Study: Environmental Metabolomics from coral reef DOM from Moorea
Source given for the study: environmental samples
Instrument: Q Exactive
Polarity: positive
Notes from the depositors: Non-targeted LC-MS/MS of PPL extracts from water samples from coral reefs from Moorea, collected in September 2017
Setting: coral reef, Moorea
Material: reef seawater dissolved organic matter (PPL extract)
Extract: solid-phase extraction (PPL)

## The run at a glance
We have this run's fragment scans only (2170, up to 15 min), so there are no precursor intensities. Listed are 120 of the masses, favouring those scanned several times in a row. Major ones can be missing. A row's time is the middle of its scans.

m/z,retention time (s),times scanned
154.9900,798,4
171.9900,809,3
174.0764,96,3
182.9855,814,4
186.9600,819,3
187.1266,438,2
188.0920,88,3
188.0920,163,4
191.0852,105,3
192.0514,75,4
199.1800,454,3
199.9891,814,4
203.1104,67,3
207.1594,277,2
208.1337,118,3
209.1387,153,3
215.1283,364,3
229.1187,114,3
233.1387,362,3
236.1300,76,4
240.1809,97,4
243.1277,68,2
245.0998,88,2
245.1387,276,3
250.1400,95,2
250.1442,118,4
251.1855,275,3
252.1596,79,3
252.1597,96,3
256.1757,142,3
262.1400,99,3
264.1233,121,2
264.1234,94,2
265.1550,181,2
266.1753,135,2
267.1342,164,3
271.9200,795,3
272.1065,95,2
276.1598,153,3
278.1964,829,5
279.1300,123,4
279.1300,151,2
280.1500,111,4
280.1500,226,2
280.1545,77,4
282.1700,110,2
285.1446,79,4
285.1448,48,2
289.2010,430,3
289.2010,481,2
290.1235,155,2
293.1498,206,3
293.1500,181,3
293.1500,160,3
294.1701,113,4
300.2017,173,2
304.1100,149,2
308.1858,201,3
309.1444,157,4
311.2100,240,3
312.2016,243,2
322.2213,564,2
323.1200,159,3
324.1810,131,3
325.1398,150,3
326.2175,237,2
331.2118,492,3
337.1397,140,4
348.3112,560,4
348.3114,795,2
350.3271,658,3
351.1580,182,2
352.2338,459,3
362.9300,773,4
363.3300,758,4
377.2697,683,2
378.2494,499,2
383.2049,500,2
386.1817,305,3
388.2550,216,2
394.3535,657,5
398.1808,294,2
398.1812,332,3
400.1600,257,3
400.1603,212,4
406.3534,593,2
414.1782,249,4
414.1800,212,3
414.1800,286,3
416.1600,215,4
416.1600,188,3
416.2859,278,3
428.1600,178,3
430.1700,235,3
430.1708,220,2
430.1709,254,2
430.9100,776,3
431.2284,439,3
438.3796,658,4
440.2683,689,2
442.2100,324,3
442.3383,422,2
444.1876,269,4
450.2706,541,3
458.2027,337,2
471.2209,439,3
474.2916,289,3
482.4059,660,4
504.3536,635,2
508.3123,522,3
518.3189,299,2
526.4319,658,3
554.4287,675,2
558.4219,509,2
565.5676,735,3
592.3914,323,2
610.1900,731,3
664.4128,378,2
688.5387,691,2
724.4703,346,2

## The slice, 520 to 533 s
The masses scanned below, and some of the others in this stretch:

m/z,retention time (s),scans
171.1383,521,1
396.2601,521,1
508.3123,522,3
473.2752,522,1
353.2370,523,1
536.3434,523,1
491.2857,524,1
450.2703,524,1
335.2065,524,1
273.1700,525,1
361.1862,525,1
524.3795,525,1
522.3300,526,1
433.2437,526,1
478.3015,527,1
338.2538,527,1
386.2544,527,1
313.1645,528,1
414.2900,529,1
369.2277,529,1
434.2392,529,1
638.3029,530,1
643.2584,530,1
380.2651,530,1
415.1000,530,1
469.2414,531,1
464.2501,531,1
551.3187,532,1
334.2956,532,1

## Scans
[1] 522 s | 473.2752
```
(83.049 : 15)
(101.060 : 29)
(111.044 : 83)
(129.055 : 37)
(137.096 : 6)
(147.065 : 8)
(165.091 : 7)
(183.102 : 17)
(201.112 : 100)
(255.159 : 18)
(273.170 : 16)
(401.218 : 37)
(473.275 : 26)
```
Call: Composition C24H41O9+; not identified further. This ion alone may not settle the call.
Peak formulas, by exact mass:
  m/z 473.275 C24H41O9+ (precursor)
  m/z 401.218 C20H33O8+ (C4H8O lost)
  m/z 273.170 C14H25O5+
  m/z 255.159 C14H23O4+
  m/z 201.112 C10H17O4+
  m/z 183.102 C10H15O3+
  m/z 165.091 C10H13O2+
  m/z 147.065 C6H11O4+
  m/z 137.096 C9H13O+
  m/z 129.055 C6H9O3+
  m/z 111.044 C6H7O2+
  m/z 101.060 C5H9O2+
  m/z 83.049 C5H7O+

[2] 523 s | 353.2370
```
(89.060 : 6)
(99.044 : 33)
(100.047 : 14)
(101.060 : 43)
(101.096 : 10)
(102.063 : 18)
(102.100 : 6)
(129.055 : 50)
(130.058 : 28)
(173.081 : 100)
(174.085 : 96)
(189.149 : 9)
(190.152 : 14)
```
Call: Ion C16H34NO7+, likely [M+NH4]+ of C16H30O7; structure open. The selected precursor is its M+1 isotope peak.

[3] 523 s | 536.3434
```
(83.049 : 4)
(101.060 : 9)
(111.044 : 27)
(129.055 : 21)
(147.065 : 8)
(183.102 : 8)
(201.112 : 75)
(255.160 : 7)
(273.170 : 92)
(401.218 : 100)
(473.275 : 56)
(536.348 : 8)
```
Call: Ion C26H50NO10+, likely [M+NH4]+ of C26H46O10; structure open. A better scan would help confirm this.
Peak formulas, by exact mass:
  m/z 536.348 C26H50NO10+ (precursor)
  m/z 473.275 C24H41O9+
  m/z 273.170 C14H25O5+
  m/z 255.160 C14H23O4+
  m/z 201.112 C10H17O4+
  m/z 183.102 C10H15O3+
  m/z 147.065 C6H11O4+
  m/z 129.055 C6H9O3+
  m/z 111.044 C6H7O2+
  m/z 101.060 C5H9O2+
  m/z 83.049 C5H7O+

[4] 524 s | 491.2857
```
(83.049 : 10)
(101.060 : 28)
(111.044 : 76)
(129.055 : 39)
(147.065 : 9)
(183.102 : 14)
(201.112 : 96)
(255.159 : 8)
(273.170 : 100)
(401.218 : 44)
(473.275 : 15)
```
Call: Composition C24H43O10+; not identified further. Class: Carboxylic acids and derivatives.
Peak formulas, by exact mass:
  m/z 473.275 C24H41O9+ (H2O lost)
  m/z 401.218 C20H33O8+ (C4H10O2 lost)
  m/z 273.170 C14H25O5+
  m/z 255.159 C14H23O4+
  m/z 201.112 C10H17O4+
  m/z 183.102 C10H15O3+
  m/z 147.065 C6H11O4+
  m/z 129.055 C6H9O3+
  m/z 111.044 C6H7O2+
  m/z 101.060 C5H9O2+
  m/z 83.049 C5H7O+

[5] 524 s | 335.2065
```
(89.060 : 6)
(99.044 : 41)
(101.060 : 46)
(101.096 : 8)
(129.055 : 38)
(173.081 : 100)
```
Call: Ion C16H31O7+, likely [M+H]+ of C16H30O7; structure open.
Peak formulas, by exact mass:
  m/z 173.081 C8H13O4+
  m/z 129.055 C6H9O3+
  m/z 101.096 C6H13O+
  m/z 101.060 C5H9O2+
  m/z 99.044 C5H7O2+
  m/z 89.060 C4H9O2+
Structure candidates for C16H30O7 [M+H]+, most likely first:
  0.15 CCCCOCCOCCOCCOC(=O)CCCC(=O)OC (in silico)
  0.85 something else

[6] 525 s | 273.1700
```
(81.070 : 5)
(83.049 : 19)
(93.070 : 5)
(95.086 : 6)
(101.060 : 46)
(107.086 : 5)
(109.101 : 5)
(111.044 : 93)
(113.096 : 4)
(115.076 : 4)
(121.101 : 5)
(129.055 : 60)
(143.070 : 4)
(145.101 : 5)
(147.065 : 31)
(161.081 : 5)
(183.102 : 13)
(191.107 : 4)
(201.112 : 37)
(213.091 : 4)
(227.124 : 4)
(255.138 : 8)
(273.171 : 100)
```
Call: Ion formula probably C14H25O5+.
Peak formulas, by exact mass:
  m/z 273.171 C14H25O5+ (precursor)
  m/z 201.112 C10H17O4+ (C4H8O lost)
  m/z 191.107 C12H15O2+
  m/z 183.102 C10H15O3+ (C4H10O2 lost)
  m/z 161.081 C7H13O4+
  m/z 147.065 C6H11O4+
  m/z 145.101 C11H13+
  m/z 143.070 C7H11O3+
  m/z 129.055 C6H9O3+
  m/z 121.101 C9H13+
  m/z 115.076 C6H11O2+
  m/z 113.096 C7H13O+
  m/z 111.044 C6H7O2+
  m/z 109.101 C8H13+
  m/z 107.086 C8H11+
  m/z 101.060 C5H9O2+
  m/z 95.086 C7H11+
  m/z 93.070 C7H9+
  m/z 83.049 C5H7O+
  m/z 81.070 C6H9+

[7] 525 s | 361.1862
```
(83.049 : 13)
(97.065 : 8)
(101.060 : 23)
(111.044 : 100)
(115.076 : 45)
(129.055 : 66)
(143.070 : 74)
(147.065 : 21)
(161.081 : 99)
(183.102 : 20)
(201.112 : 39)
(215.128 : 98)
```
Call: Composition C17H29O8+; not identified further.
Peak formulas, by exact mass:
  m/z 215.128 C11H19O4+
  m/z 201.112 C10H17O4+
  m/z 183.102 C10H15O3+
  m/z 161.081 C7H13O4+
  m/z 147.065 C6H11O4+
  m/z 143.070 C7H11O3+
  m/z 129.055 C6H9O3+
  m/z 115.076 C6H11O2+
  m/z 111.044 C6H7O2+
  m/z 101.060 C5H9O2+
  m/z 97.065 C6H9O+
  m/z 83.049 C5H7O+

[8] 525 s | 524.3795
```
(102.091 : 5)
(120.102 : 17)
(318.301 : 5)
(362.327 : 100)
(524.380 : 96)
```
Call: Losses from the precursor: C6H10O5 to 362.327. Tentative formulas, best first: C26H54NO9+, score 0.81. Assuming C26H54NO9+: assigned product ions: 362.327 C20H44NO4+, 318.301 C18H40NO3+. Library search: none.

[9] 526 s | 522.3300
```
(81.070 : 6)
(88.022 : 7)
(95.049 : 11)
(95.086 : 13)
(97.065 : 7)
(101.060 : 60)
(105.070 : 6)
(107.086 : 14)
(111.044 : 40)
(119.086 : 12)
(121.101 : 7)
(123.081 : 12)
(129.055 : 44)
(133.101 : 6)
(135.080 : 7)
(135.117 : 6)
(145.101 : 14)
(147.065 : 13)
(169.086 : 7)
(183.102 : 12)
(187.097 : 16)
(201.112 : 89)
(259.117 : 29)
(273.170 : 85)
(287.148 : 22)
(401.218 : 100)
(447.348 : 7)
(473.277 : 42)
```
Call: By mass alone: 169.086 C9H13O3+, 147.065 C6H11O4+, 145.101 C11H13+, 135.117 C10H15+, 135.080 C9H11O+, 133.101 C10H13+, 129.055 C6H9O3+, 123.081 C8H11O+, 121.101 C9H13+, 119.086 C9H11+, 111.044 C6H7O2+, 107.086 C8H11+, 105.070 C8H9+, 101.060 C5H9O2+, 97.065 C6H9O+, 95.086 C7H11+, 95.049 C6H7O+, 81.070 C6H9+. No formula scored well. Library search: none.

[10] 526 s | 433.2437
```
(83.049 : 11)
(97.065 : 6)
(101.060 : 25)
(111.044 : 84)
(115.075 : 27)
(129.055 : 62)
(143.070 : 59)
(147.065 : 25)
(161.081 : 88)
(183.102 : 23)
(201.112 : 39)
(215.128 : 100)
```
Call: Ion C21H37O9+, likely [M+H]+ of C21H36O9; structure open.
Peak formulas, by exact mass:
  m/z 215.128 C11H19O4+
  m/z 201.112 C10H17O4+
  m/z 183.102 C10H15O3+
  m/z 161.081 C7H13O4+
  m/z 147.065 C6H11O4+
  m/z 143.070 C7H11O3+
  m/z 129.055 C6H9O3+
  m/z 115.075 C6H11O2+
  m/z 111.044 C6H7O2+
  m/z 101.060 C5H9O2+
  m/z 97.065 C6H9O+
  m/z 83.049 C5H7O+

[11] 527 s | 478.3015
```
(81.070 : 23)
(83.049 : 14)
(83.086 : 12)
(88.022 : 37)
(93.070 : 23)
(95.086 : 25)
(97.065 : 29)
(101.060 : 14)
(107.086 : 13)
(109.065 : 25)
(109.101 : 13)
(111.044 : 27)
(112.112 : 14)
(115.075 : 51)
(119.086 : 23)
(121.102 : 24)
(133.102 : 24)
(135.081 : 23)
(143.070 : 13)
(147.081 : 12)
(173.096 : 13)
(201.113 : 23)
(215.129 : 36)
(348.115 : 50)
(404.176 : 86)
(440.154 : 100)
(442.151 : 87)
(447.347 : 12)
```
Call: Ion C23H44NO9+, likely [M+NH4]+ of C23H40O9; structure open. A better scan would help confirm this.
Peak formulas, by exact mass:
  m/z 215.129 C11H19O4+
  m/z 201.113 C10H17O4+
  m/z 173.096 C12H13O+
  m/z 147.081 C10H11O+
  m/z 143.070 C7H11O3+
  m/z 135.081 C9H11O+
  m/z 133.102 C10H13+
  m/z 121.102 C9H13+
  m/z 119.086 C9H11+
  m/z 115.075 C6H11O2+
  m/z 111.044 C6H7O2+
  m/z 109.101 C8H13+
  m/z 109.065 C7H9O+
  m/z 107.086 C8H11+
  m/z 101.060 C5H9O2+
  m/z 97.065 C6H9O+
  m/z 95.086 C7H11+
  m/z 93.070 C7H9+
  m/z 83.086 C6H11+
  m/z 83.049 C5H7O+
  m/z 81.070 C6H9+

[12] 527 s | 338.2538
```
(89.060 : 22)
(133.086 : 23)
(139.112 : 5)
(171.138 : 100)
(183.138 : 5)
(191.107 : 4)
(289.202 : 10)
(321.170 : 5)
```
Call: Ion C16H36NO6+, likely [M+NH4]+ of C16H32O6; structure open. Class: Fatty Acyls.
Peak formulas, by exact mass:
  m/z 289.202 C15H29O5+
  m/z 183.138 C11H19O2+
  m/z 171.138 C10H19O2+
  m/z 139.112 C9H15O+
  m/z 133.086 C6H13O3+
  m/z 89.060 C4H9O2+

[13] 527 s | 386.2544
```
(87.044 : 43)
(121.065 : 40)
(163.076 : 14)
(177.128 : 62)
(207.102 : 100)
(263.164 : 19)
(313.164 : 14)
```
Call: Composition C20H36NO6+; not identified further.
Peak formulas, by exact mass:
  m/z 313.164 C16H25O6+ (C4H11N lost)
  m/z 207.102 C12H15O3+
  m/z 177.128 C12H17O+
  m/z 163.076 C10H11O2+
  m/z 121.065 C8H9O+
  m/z 87.044 C4H7O2+

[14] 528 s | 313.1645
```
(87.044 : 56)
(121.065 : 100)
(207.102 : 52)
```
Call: Ion C16H25O6+, likely [M+H]+ of C16H24O6; structure open.
Peak formulas, by exact mass:
  m/z 207.102 C12H15O3+
  m/z 121.065 C8H9O+
  m/z 87.044 C4H7O2+
Structure candidates for C16H24O6 [M+H]+, most likely first:
  0.16 COc1ccc(CCC(=O)OCCOCCOCCO)cc1 (in silico)
  0.84 something else

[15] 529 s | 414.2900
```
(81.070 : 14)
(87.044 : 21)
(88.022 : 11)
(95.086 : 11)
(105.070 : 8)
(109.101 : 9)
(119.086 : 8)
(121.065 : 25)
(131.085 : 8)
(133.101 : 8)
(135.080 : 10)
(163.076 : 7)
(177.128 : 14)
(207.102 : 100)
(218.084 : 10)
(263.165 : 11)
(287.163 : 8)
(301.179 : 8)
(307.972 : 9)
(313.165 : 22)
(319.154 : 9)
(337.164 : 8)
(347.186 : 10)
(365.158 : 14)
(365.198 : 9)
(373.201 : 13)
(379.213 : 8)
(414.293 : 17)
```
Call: By mass alone: 135.080 C9H11O+, 133.101 C10H13+, 131.085 C10H11+, 121.065 C8H9O+, 119.086 C9H11+, 109.101 C8H13+, 105.070 C8H9+, 95.086 C7H11+, 87.044 C4H7O2+, 81.070 C6H9+. No formula scored well. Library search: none.

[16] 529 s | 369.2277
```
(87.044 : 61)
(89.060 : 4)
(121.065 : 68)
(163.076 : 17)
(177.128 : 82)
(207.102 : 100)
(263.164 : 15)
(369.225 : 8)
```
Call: Composition C20H33O6+; not identified further.
Peak formulas, by exact mass:
  m/z 369.225 C20H33O6+ (precursor)
  m/z 263.164 C16H23O3+
  m/z 207.102 C12H15O3+
  m/z 177.128 C12H17O+
  m/z 163.076 C10H11O2+
  m/z 121.065 C8H9O+
  m/z 89.060 C4H9O2+
  m/z 87.044 C4H7O2+

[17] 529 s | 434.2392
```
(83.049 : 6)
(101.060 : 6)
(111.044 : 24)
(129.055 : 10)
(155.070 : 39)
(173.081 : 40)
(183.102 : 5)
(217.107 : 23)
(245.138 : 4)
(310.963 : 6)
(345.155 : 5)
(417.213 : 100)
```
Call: Ion C20H36NO9+, likely [M+NH4]+ of C20H32O9; structure open.
Peak formulas, by exact mass:
  m/z 417.213 C20H33O9+ (NH3 lost)
  m/z 345.155 C16H25O8+ (C4H11NO lost)
  m/z 245.138 C12H21O5+
  m/z 217.107 C10H17O5+
  m/z 183.102 C10H15O3+
  m/z 173.081 C8H13O4+
  m/z 155.070 C8H11O3+
  m/z 129.055 C6H9O3+
  m/z 111.044 C6H7O2+
  m/z 101.060 C5H9O2+
  m/z 83.049 C5H7O+
Structure candidates for C20H32O9 [M+NH4]+, most likely first:
  0.15 O=C1CCCCC(=O)OCCOCCOC(=O)CCCCC(=O)OCCCCO1 (in silico)
  0.85 something else

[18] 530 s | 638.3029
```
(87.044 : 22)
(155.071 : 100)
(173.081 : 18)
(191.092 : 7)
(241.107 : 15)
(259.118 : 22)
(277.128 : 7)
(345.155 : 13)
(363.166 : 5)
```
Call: Likely CC(O)CC(=O)OC(C)CC(=O)OC(C)CC(=O)OC(C)CC(=O)OC(C)CC(=O)OC(C)CC(=O)OC(C)CC(=O)O (C28H44O15, [M+NH4]+). Class: Carboxylic acids and derivatives.
Peak formulas, by exact mass:
  m/z 363.166 C16H27O9+
  m/z 345.155 C16H25O8+
  m/z 259.118 C12H19O6+
  m/z 241.107 C12H17O5+
  m/z 191.092 C8H15O5+
  m/z 173.081 C8H13O4+
  m/z 155.071 C8H11O3+
  m/z 87.044 C4H7O2+
Structure candidates for C28H44O15 [M+NH4]+, most likely first:
  0.75 CC(O)CC(=O)OC(C)CC(=O)OC(C)CC(=O)OC(C)CC(=O)OC(C)CC(=O)OC(C)CC(=O)OC(C)CC(=O)O
  0.25 something else

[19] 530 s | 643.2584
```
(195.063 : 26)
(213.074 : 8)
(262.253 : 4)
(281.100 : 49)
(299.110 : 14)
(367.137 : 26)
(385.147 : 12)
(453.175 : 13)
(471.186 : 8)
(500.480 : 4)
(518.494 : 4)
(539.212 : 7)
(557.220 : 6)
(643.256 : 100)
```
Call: Elutes with scan 18, and the two masses fit one molecule, C28H44O15, as [M+NH4]+ there and [M+Na]+ here. Likely CC(O)CC(=O)OC(C)CC(=O)OC(C)CC(=O)OC(C)CC(=O)OC(C)CC(=O)OC(C)CC(=O)OC(C)CC(=O)O (C28H44O15, [M+Na]+). Class: Carboxylic acids and derivatives.
Peak formulas, by exact mass:
  m/z 643.256 C28H44NaO15+ (precursor)
  m/z 557.220 C24H38NaO13+ (C4H6O2 lost)
  m/z 385.147 C16H26NaO9+
  m/z 367.137 C16H24NaO8+
  m/z 299.110 C12H20NaO7+
  m/z 281.100 C12H18NaO6+
  m/z 213.074 C8H14NaO5+
  m/z 195.063 C8H12NaO4+
Structure candidates for C28H44O15 [M+Na]+, most likely first:
  0.79 CC(O)CC(=O)OC(C)CC(=O)OC(C)CC(=O)OC(C)CC(=O)OC(C)CC(=O)OC(C)CC(=O)OC(C)CC(=O)O
  0.21 something else

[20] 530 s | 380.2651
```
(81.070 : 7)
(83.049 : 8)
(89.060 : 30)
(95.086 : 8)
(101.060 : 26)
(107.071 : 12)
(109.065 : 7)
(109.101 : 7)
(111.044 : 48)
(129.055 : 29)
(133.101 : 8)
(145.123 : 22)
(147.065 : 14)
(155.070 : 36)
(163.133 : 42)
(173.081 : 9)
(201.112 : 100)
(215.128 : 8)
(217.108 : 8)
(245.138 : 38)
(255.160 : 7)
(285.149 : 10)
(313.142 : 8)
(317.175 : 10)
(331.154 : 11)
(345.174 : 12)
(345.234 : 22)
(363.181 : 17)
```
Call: Ion C18H38NO7+, likely [M+NH4]+ of C18H34O7; structure open.
Peak formulas, by exact mass:
  m/z 201.112 C10H17O4+
  m/z 173.081 C8H13O4+
  m/z 163.133 C8H19O3+
  m/z 155.070 C8H11O3+
  m/z 147.065 C6H11O4+
  m/z 145.123 C8H17O2+
  m/z 133.101 C10H13+
  m/z 129.055 C6H9O3+
  m/z 111.044 C6H7O2+
  m/z 109.101 C8H13+
  m/z 109.065 C7H9O+
  m/z 107.071 C4H11O3+
  m/z 101.060 C5H9O2+
  m/z 95.086 C7H11+
  m/z 89.060 C4H9O2+
  m/z 83.049 C5H7O+
  m/z 81.070 C6H9+

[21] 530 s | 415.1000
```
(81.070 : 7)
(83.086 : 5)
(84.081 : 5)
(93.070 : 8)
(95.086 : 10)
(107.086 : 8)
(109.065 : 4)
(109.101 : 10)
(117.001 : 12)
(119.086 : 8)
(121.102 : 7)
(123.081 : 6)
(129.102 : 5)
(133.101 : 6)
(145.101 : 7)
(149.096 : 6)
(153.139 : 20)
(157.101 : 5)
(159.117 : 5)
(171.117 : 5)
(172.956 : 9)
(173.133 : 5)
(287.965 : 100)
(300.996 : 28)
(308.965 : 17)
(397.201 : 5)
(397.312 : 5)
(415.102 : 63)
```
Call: By mass alone: 159.117 C12H15+, 153.139 C9H17N2+, 149.096 C10H13O+, 145.101 C11H13+, 133.101 C10H13+, 123.081 C8H11O+, 121.102 C9H13+, 119.086 C9H11+, 109.101 C8H13+, 107.086 C8H11+, 95.086 C7H11+, 93.070 C7H9+, 84.081 C5H10N+, 83.086 C6H11+, 81.070 C6H9+. No formula scored well. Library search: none.

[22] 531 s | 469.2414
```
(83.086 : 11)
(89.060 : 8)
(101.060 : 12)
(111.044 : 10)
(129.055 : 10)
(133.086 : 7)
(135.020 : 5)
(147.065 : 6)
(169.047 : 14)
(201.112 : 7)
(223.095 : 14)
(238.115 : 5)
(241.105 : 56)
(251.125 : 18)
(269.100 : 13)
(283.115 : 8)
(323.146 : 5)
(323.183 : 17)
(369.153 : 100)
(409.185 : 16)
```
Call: Losses from the precursor: C6H10O4 to 323.183. By mass alone: 147.065 C6H11O4+, 133.086 C6H13O3+, 129.055 C6H9O3+, 111.044 C6H7O2+, 101.060 C5H9O2+, 89.060 C4H9O2+, 83.086 C6H11+. Tentative formulas, best first: C22H38NaO9+, score 0.31. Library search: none.

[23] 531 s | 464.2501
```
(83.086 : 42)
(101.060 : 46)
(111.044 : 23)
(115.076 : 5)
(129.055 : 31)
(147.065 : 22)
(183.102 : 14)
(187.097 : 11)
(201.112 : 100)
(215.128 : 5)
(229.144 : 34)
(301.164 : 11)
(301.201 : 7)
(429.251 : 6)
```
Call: Ion C21H38NO10+, likely [M+NH4]+ of C21H34O10; structure open.
Peak formulas, by exact mass:
  m/z 301.201 C16H29O5+
  m/z 301.164 C15H25O6+
  m/z 229.144 C12H21O4+
  m/z 215.128 C11H19O4+
  m/z 201.112 C10H17O4+
  m/z 187.097 C9H15O4+
  m/z 183.102 C10H15O3+
  m/z 147.065 C6H11O4+
  m/z 129.055 C6H9O3+
  m/z 115.076 C6H11O2+
  m/z 111.044 C6H7O2+
  m/z 101.060 C5H9O2+
  m/z 83.086 C6H11+

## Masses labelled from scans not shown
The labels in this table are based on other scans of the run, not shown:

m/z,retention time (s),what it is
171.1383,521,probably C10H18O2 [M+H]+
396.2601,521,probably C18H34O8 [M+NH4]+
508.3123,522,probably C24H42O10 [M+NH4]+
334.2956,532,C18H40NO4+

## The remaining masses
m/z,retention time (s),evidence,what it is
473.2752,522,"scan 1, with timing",probably [M+H-H2O]+ of the molecule that gives 508.3123 (C24H42O10)
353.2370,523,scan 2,perhaps an isotope peak of C16H34NO7+
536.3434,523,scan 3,probably C26H46O10 [M+NH4]+
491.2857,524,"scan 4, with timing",probably [M+H]+ of the molecule that gives 508.3123 (C24H42O10)
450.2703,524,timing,probably [M+NH4]+ of the molecule that gives 433.2437 (C21H36O9)
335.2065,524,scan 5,probably C16H30O7 [M+H]+
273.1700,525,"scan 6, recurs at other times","tentatively C14H25O5+ (perhaps background, or a peak's tail)"
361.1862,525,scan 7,C17H29O8+
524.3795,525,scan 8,unknown
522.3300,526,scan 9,unknown
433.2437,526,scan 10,probably C21H36O9 [M+H]+
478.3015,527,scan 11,probably C23H40O9 [M+NH4]+
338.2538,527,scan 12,probably C16H32O6 [M+NH4]+
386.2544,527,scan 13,C20H36NO6+
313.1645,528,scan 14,probably C16H24O6 [M+H]+
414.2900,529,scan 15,unknown
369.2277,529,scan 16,C20H33O6+
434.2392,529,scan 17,probably C20H32O9 [M+NH4]+
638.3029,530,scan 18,"likely CC(O)CC(=O)OC(C)CC(=O)OC(C)CC(=O)OC(C)CC(=O)OC(C)CC(=O)OC(C)CC(=O)OC(C)CC(=O)O, C28H44O15 [M+NH4]+, usually a lab contaminant"
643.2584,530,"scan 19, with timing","probably [M+Na]+ of the molecule that gives 638.3029 (C28H44O15), usually a lab contaminant"
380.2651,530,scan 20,probably C18H34O7 [M+NH4]+
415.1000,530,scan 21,unknown
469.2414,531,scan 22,unknown
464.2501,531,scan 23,probably C21H34O10 [M+NH4]+
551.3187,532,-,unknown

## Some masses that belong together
- At 522 s, 3 masses probably come from one molecule, C24H42O10: 508.3123 [M+NH4]+, 491.2857 [M+H]+ and 473.2752 [M+H-H2O]+.
- At 526 s, 2 masses probably come from one molecule, C21H36O9: 433.2437 [M+H]+ and 450.2703 [M+NH4]+.
- At 530 s, 2 masses probably come from one molecule, likely CC(O)CC(=O)OC(C)CC(=O)OC(C)CC(=O)OC(C)CC(=O)OC(C)CC(=O)OC(C)CC(=O)OC(C)CC(=O)O (C28H44O15), usually a lab contaminant: 638.3029 [M+NH4]+ and 643.2584 [M+Na]+.